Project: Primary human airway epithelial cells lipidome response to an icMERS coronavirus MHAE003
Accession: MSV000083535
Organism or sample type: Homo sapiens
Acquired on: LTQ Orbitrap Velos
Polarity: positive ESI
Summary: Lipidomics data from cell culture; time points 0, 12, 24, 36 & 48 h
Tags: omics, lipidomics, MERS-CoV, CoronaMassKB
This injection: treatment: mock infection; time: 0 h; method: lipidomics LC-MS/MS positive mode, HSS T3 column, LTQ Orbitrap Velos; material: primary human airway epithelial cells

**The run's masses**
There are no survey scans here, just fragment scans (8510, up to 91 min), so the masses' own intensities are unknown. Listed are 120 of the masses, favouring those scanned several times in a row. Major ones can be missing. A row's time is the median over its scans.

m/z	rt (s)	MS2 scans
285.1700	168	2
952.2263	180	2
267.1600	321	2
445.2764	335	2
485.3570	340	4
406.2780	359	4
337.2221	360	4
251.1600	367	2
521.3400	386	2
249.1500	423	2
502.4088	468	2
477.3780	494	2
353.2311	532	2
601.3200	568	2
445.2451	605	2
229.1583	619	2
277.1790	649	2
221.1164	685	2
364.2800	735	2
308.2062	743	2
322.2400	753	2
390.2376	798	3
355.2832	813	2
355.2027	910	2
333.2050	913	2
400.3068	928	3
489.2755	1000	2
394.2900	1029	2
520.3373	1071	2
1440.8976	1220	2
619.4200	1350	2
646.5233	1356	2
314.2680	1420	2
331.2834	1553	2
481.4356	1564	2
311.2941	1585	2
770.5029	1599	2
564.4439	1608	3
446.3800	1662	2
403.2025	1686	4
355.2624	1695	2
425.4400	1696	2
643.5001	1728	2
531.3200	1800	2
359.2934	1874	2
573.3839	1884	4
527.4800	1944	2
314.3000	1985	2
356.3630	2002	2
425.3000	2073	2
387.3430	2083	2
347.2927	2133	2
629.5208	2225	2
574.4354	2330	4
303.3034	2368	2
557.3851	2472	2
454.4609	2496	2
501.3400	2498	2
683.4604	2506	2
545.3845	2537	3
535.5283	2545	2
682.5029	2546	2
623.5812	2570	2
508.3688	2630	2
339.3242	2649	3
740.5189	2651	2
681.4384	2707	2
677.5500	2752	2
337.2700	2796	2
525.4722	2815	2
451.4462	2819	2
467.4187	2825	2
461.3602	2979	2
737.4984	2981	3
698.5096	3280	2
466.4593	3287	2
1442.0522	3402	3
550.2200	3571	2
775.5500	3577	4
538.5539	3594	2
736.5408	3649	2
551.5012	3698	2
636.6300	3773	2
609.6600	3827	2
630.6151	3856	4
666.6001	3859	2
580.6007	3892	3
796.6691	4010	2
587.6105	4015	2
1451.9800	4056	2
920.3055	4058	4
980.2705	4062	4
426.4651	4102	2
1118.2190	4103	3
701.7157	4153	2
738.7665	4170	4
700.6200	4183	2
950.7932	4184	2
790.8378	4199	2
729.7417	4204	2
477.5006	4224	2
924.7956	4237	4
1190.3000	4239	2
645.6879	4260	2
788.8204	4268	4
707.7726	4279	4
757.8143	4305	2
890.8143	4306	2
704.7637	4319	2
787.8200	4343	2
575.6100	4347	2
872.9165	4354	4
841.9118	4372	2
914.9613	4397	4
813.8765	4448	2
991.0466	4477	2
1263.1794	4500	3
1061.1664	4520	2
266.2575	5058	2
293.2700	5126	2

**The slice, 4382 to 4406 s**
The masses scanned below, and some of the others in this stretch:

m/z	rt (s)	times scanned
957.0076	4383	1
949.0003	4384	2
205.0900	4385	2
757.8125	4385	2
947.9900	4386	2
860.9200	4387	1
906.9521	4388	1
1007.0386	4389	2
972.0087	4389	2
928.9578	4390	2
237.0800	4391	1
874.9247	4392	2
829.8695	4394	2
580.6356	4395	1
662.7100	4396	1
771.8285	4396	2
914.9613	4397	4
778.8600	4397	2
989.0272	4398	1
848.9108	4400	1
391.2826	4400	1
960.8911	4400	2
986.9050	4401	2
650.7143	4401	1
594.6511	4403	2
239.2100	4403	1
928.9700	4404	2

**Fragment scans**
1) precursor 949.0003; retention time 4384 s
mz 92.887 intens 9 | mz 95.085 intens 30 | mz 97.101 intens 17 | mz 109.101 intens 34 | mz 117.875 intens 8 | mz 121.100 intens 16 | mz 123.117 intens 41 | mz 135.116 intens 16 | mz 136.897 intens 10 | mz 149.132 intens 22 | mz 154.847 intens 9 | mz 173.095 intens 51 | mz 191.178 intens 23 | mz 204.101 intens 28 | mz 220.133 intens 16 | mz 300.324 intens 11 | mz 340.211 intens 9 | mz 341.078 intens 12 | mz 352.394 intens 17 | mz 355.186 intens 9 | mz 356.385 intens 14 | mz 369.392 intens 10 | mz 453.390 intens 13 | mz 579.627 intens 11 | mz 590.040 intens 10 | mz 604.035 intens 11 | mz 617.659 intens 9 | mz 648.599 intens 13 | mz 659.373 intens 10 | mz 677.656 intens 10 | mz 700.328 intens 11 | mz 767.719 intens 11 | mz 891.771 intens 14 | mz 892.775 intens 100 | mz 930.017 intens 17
Low-mass fragments fit 149.132 C11H17+, 135.116 C10H15+, 123.117 C9H15+, 121.100 C9H13+, 109.101 C8H13+, 97.101 C7H13+, 95.085 C7H11+.

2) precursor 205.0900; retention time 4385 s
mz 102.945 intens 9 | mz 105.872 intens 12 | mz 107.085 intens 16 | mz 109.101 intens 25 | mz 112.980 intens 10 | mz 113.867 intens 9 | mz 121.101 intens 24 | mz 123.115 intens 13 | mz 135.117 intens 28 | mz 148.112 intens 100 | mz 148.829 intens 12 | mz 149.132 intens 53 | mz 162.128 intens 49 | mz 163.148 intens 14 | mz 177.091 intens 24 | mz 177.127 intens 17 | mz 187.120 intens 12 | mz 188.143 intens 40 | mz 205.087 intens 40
Low-mass fragments fit 109.101 C8H13+.

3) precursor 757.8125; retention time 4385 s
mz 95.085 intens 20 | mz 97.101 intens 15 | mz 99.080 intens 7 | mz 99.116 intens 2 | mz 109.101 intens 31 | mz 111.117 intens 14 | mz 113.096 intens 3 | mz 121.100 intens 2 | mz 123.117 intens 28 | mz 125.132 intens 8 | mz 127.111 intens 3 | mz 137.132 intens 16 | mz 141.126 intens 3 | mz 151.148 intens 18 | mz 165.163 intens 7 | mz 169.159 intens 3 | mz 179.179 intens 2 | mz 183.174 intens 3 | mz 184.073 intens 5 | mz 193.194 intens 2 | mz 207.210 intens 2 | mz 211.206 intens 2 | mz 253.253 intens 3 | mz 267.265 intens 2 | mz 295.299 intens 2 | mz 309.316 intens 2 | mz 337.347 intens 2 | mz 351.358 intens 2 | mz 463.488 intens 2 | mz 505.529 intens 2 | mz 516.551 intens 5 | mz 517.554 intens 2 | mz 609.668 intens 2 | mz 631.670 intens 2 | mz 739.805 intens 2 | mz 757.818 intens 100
Tentative formulas, best first: C53H105O+, score 0.77. If right, neutral C53H104O, [M+H]+. Assuming C53H105O+: fragment formulas: 739.805 C53H103+, 631.670 C44H87O+, 463.488 C32H63O+, 337.347 C23H45O+, 309.316 C21H41O+, 295.299 C20H39O+, 253.253 C17H33O+, 211.206 C14H27O+, 207.210 C15H27+, 193.194 C14H25+, 183.174 C12H23O+, 179.179 C13H23+, 169.159 C11H21O+, 165.163 C12H21+, 151.148 C11H19+, 141.126 C9H17O+, 137.132 C10H17+, 127.111 C8H15O+, 125.132 C9H17+, 123.117 C9H15+, 121.100 C9H13+, 113.096 C7H13O+, 111.117 C8H15+, 109.101 C8H13+, 99.116 C7H15+, 99.080 C6H11O+, 97.101 C7H13+, 95.085 C7H11+.

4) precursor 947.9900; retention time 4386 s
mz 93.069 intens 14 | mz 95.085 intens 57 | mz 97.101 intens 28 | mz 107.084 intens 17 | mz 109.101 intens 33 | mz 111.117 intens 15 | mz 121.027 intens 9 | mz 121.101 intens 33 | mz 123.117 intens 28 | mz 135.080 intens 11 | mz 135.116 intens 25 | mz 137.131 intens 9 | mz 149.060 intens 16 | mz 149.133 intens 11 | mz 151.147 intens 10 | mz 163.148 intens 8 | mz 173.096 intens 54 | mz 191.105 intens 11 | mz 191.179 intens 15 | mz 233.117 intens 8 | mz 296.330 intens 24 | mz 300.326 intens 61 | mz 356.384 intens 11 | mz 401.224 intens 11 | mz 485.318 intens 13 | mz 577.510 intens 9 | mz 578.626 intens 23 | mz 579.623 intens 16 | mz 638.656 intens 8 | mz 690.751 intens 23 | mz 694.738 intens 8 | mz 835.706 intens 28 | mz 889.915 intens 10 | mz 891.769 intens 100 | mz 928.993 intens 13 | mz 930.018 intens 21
Low-mass fragments fit 163.148 C12H19+, 151.147 C11H19+, 149.133 C11H17+, 135.116 C10H15+, 123.117 C9H15+, 121.101 C9H13+, 111.117 C8H15+, 109.101 C8H13+, 97.101 C7H13+, 95.085 C7H11+, 93.069 C7H9+.

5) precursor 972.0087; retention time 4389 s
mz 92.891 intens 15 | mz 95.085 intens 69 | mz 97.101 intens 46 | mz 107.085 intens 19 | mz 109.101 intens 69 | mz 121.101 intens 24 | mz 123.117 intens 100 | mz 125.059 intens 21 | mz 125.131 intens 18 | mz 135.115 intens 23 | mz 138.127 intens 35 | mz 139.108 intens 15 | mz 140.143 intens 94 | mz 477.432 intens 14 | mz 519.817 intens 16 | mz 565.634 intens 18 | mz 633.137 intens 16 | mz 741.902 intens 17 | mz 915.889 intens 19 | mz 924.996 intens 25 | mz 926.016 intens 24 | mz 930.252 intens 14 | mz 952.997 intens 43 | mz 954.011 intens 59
Low-mass fragments fit 140.143 C9H18N+, 138.127 C9H16N+, 125.131 C9H17+, 123.117 C9H15+, 121.101 C9H13+, 109.101 C8H13+, 107.085 C8H11+, 97.101 C7H13+, 95.085 C7H11+.

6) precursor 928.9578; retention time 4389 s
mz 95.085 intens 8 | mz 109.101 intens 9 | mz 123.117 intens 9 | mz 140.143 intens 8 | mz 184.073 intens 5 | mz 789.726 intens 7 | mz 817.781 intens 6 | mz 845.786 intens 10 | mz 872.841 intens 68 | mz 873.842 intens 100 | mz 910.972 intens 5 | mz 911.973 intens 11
Low-mass fragments fit 140.143 C9H18N+, 123.117 C9H15+, 109.101 C8H13+, 95.085 C7H11+.

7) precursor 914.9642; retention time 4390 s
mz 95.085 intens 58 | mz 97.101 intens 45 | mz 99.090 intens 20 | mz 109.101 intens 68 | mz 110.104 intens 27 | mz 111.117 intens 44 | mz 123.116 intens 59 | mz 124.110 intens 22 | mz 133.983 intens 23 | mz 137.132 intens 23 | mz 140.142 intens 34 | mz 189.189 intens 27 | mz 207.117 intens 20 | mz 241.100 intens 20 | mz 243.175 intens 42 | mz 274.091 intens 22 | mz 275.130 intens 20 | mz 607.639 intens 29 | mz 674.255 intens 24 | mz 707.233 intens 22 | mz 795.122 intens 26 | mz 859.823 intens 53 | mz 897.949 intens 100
Low-mass fragments fit 140.142 C9H18N+, 137.132 C10H17+, 123.116 C9H15+, 111.117 C8H15+, 109.101 C8H13+, 99.090 C5H11N2+, 97.101 C7H13+, 95.085 C7H11+.

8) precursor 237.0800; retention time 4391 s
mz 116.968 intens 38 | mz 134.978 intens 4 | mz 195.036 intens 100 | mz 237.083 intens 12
Likely inorganic or metal-containing ion. Estimated probability 0.93.

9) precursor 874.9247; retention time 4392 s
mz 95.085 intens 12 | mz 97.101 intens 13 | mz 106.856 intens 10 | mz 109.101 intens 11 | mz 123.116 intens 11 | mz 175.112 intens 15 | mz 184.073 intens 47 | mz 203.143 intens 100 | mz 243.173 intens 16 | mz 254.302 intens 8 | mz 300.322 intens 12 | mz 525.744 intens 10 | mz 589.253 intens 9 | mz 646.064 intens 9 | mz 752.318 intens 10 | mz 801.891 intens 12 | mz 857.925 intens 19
Low-mass fragments fit 123.116 C9H15+, 109.101 C8H13+, 97.101 C7H13+, 95.085 C7H11+.

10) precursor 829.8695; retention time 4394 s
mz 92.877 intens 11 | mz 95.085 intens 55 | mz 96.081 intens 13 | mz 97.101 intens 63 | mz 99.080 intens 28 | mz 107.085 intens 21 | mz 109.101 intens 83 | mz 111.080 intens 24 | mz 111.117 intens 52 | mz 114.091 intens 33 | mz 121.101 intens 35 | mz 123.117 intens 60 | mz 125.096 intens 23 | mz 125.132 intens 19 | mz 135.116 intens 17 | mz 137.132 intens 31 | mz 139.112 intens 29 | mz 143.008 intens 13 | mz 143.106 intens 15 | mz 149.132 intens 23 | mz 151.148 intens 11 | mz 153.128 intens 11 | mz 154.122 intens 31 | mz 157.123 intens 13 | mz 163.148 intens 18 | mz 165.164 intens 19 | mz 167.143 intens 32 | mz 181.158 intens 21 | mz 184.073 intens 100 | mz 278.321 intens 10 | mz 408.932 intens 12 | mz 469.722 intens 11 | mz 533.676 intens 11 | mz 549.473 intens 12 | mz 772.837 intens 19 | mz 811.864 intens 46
Neutral losses: H2O to 811.864. Low-mass fragments fit 165.164 C12H21+, 163.148 C12H19+, 157.123 C9H17O2+, 153.128 C10H17O+, 151.148 C11H19+, 149.132 C11H17+, 137.132 C10H17+, 135.116 C10H15+, 125.132 C9H17+, 123.117 C9H15+, 121.101 C9H13+, 111.117 C8H15+, 109.101 C8H13+, 107.085 C8H11+, 97.101 C7H13+, 96.081 C6H10N+, 95.085 C7H11+.

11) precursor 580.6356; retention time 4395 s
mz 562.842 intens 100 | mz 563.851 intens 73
Ion formula probably C39H82NO+. A better scan would help confirm this.

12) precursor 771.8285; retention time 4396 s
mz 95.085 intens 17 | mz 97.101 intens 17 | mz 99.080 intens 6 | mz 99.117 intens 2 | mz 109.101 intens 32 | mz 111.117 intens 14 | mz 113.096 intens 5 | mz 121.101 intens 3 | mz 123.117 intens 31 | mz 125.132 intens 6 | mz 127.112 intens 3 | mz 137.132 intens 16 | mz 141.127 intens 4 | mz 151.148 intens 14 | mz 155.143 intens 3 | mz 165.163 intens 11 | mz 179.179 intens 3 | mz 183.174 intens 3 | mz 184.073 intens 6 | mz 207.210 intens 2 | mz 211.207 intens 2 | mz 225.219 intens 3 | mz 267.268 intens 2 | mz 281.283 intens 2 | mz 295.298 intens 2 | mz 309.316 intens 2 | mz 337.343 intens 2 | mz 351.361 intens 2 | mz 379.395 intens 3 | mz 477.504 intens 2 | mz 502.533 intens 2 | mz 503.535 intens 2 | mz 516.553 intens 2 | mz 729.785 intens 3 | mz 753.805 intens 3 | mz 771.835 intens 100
Low-mass fragments fit 165.163 C12H21+, 151.148 C11H19+, 137.132 C10H17+, 125.132 C9H17+, 123.117 C9H15+, 121.101 C9H13+, 111.117 C8H15+, 109.101 C8H13+, 99.117 C7H15+, 97.101 C7H13+, 95.085 C7H11+.

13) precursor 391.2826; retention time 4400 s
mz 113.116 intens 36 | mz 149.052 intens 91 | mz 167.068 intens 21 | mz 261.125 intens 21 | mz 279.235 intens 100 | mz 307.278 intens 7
Likely siloxane background ion. A better scan would help confirm this. Estimated probability 0.93.

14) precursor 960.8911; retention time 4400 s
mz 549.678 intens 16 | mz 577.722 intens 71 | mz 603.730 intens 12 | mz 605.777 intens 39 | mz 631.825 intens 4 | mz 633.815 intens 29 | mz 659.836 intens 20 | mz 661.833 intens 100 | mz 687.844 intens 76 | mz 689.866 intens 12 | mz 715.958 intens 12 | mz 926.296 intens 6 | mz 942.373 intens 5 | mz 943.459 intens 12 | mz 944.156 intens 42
Ion formula probably C61H118NO6+.

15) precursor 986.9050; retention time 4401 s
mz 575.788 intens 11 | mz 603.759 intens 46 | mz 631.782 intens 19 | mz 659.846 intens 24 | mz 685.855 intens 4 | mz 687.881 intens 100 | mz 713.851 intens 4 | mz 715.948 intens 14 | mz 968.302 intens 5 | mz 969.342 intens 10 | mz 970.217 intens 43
Ion formula probably C63H120NO6+.

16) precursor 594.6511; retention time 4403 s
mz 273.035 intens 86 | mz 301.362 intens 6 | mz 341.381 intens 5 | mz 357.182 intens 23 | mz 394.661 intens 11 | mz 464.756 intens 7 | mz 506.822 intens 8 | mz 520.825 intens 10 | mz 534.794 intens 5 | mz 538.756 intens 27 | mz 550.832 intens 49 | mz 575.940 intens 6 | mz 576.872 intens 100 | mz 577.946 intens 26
Ion formula C40H84NO+; adduct and structure open. A better scan would help confirm this.

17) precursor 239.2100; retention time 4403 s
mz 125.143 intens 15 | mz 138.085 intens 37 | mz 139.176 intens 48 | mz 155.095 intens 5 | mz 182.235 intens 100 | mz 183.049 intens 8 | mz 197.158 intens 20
Ion formula probably C14H27N2O+. A better scan would help confirm this. Some main peaks are unassigned, so the spectrum may be mixed.

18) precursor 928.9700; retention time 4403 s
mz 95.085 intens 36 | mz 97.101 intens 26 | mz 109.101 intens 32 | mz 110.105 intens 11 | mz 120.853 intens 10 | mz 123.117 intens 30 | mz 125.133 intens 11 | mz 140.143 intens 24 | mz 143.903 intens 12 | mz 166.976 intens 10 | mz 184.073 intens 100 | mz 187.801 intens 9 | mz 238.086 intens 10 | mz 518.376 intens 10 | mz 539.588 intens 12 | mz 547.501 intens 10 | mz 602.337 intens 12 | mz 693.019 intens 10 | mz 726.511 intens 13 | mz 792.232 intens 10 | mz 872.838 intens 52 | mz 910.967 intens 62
Low-mass fragments fit 140.143 C9H18N+, 125.133 C9H17+, 123.117 C9H15+, 109.101 C8H13+, 97.101 C7H13+, 95.085 C7H11+.

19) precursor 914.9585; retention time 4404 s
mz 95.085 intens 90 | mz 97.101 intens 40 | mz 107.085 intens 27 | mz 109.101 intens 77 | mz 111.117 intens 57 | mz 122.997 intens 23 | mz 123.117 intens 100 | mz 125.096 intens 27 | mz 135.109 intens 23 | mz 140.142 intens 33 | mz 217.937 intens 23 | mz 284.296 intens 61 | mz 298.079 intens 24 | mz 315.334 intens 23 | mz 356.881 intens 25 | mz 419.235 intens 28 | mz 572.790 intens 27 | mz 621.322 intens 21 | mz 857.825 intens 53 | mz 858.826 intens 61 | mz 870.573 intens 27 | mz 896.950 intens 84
Ion formula probably C62H124NO2+. Estimated probability 0.63.
Peak assignments:
95.085 = C7H11+
97.101 = C7H13+
107.085 = C8H11+
109.101 = C8H13+
111.117 = C8H15+
123.117 = C9H15+
125.096 = C8H13O+
284.296 = C18H38NO+
896.950 = C62H122NO+

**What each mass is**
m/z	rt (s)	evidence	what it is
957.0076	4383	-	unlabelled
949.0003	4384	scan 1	unlabelled
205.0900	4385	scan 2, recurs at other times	unlabelled (perhaps background, or a peak's tail)
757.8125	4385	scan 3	unlabelled
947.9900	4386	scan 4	unlabelled
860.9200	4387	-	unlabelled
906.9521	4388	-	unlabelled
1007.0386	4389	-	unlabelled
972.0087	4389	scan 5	unlabelled
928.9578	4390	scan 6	unlabelled
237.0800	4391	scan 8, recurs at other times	probably an inorganic or metal-containing ion (perhaps background, or a peak's tail)
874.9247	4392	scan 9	unlabelled
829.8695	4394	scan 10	unlabelled
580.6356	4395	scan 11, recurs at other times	tentatively C39H82NO+ (perhaps background, or a peak's tail)
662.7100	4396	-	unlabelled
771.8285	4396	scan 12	unlabelled
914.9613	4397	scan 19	tentatively C62H124NO2+
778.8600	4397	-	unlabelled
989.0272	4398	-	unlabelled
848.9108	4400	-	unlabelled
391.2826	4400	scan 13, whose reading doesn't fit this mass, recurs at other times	unlabelled (perhaps background, or a peak's tail)
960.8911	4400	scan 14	tentatively C61H118NO6+
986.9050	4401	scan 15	tentatively C63H120NO6+
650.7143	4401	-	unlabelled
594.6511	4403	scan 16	probably C40H84NO+
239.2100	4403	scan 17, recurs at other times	tentatively C14H27N2O+ (the spectrum may be mixed) (perhaps background, or a peak's tail)
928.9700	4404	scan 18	unlabelled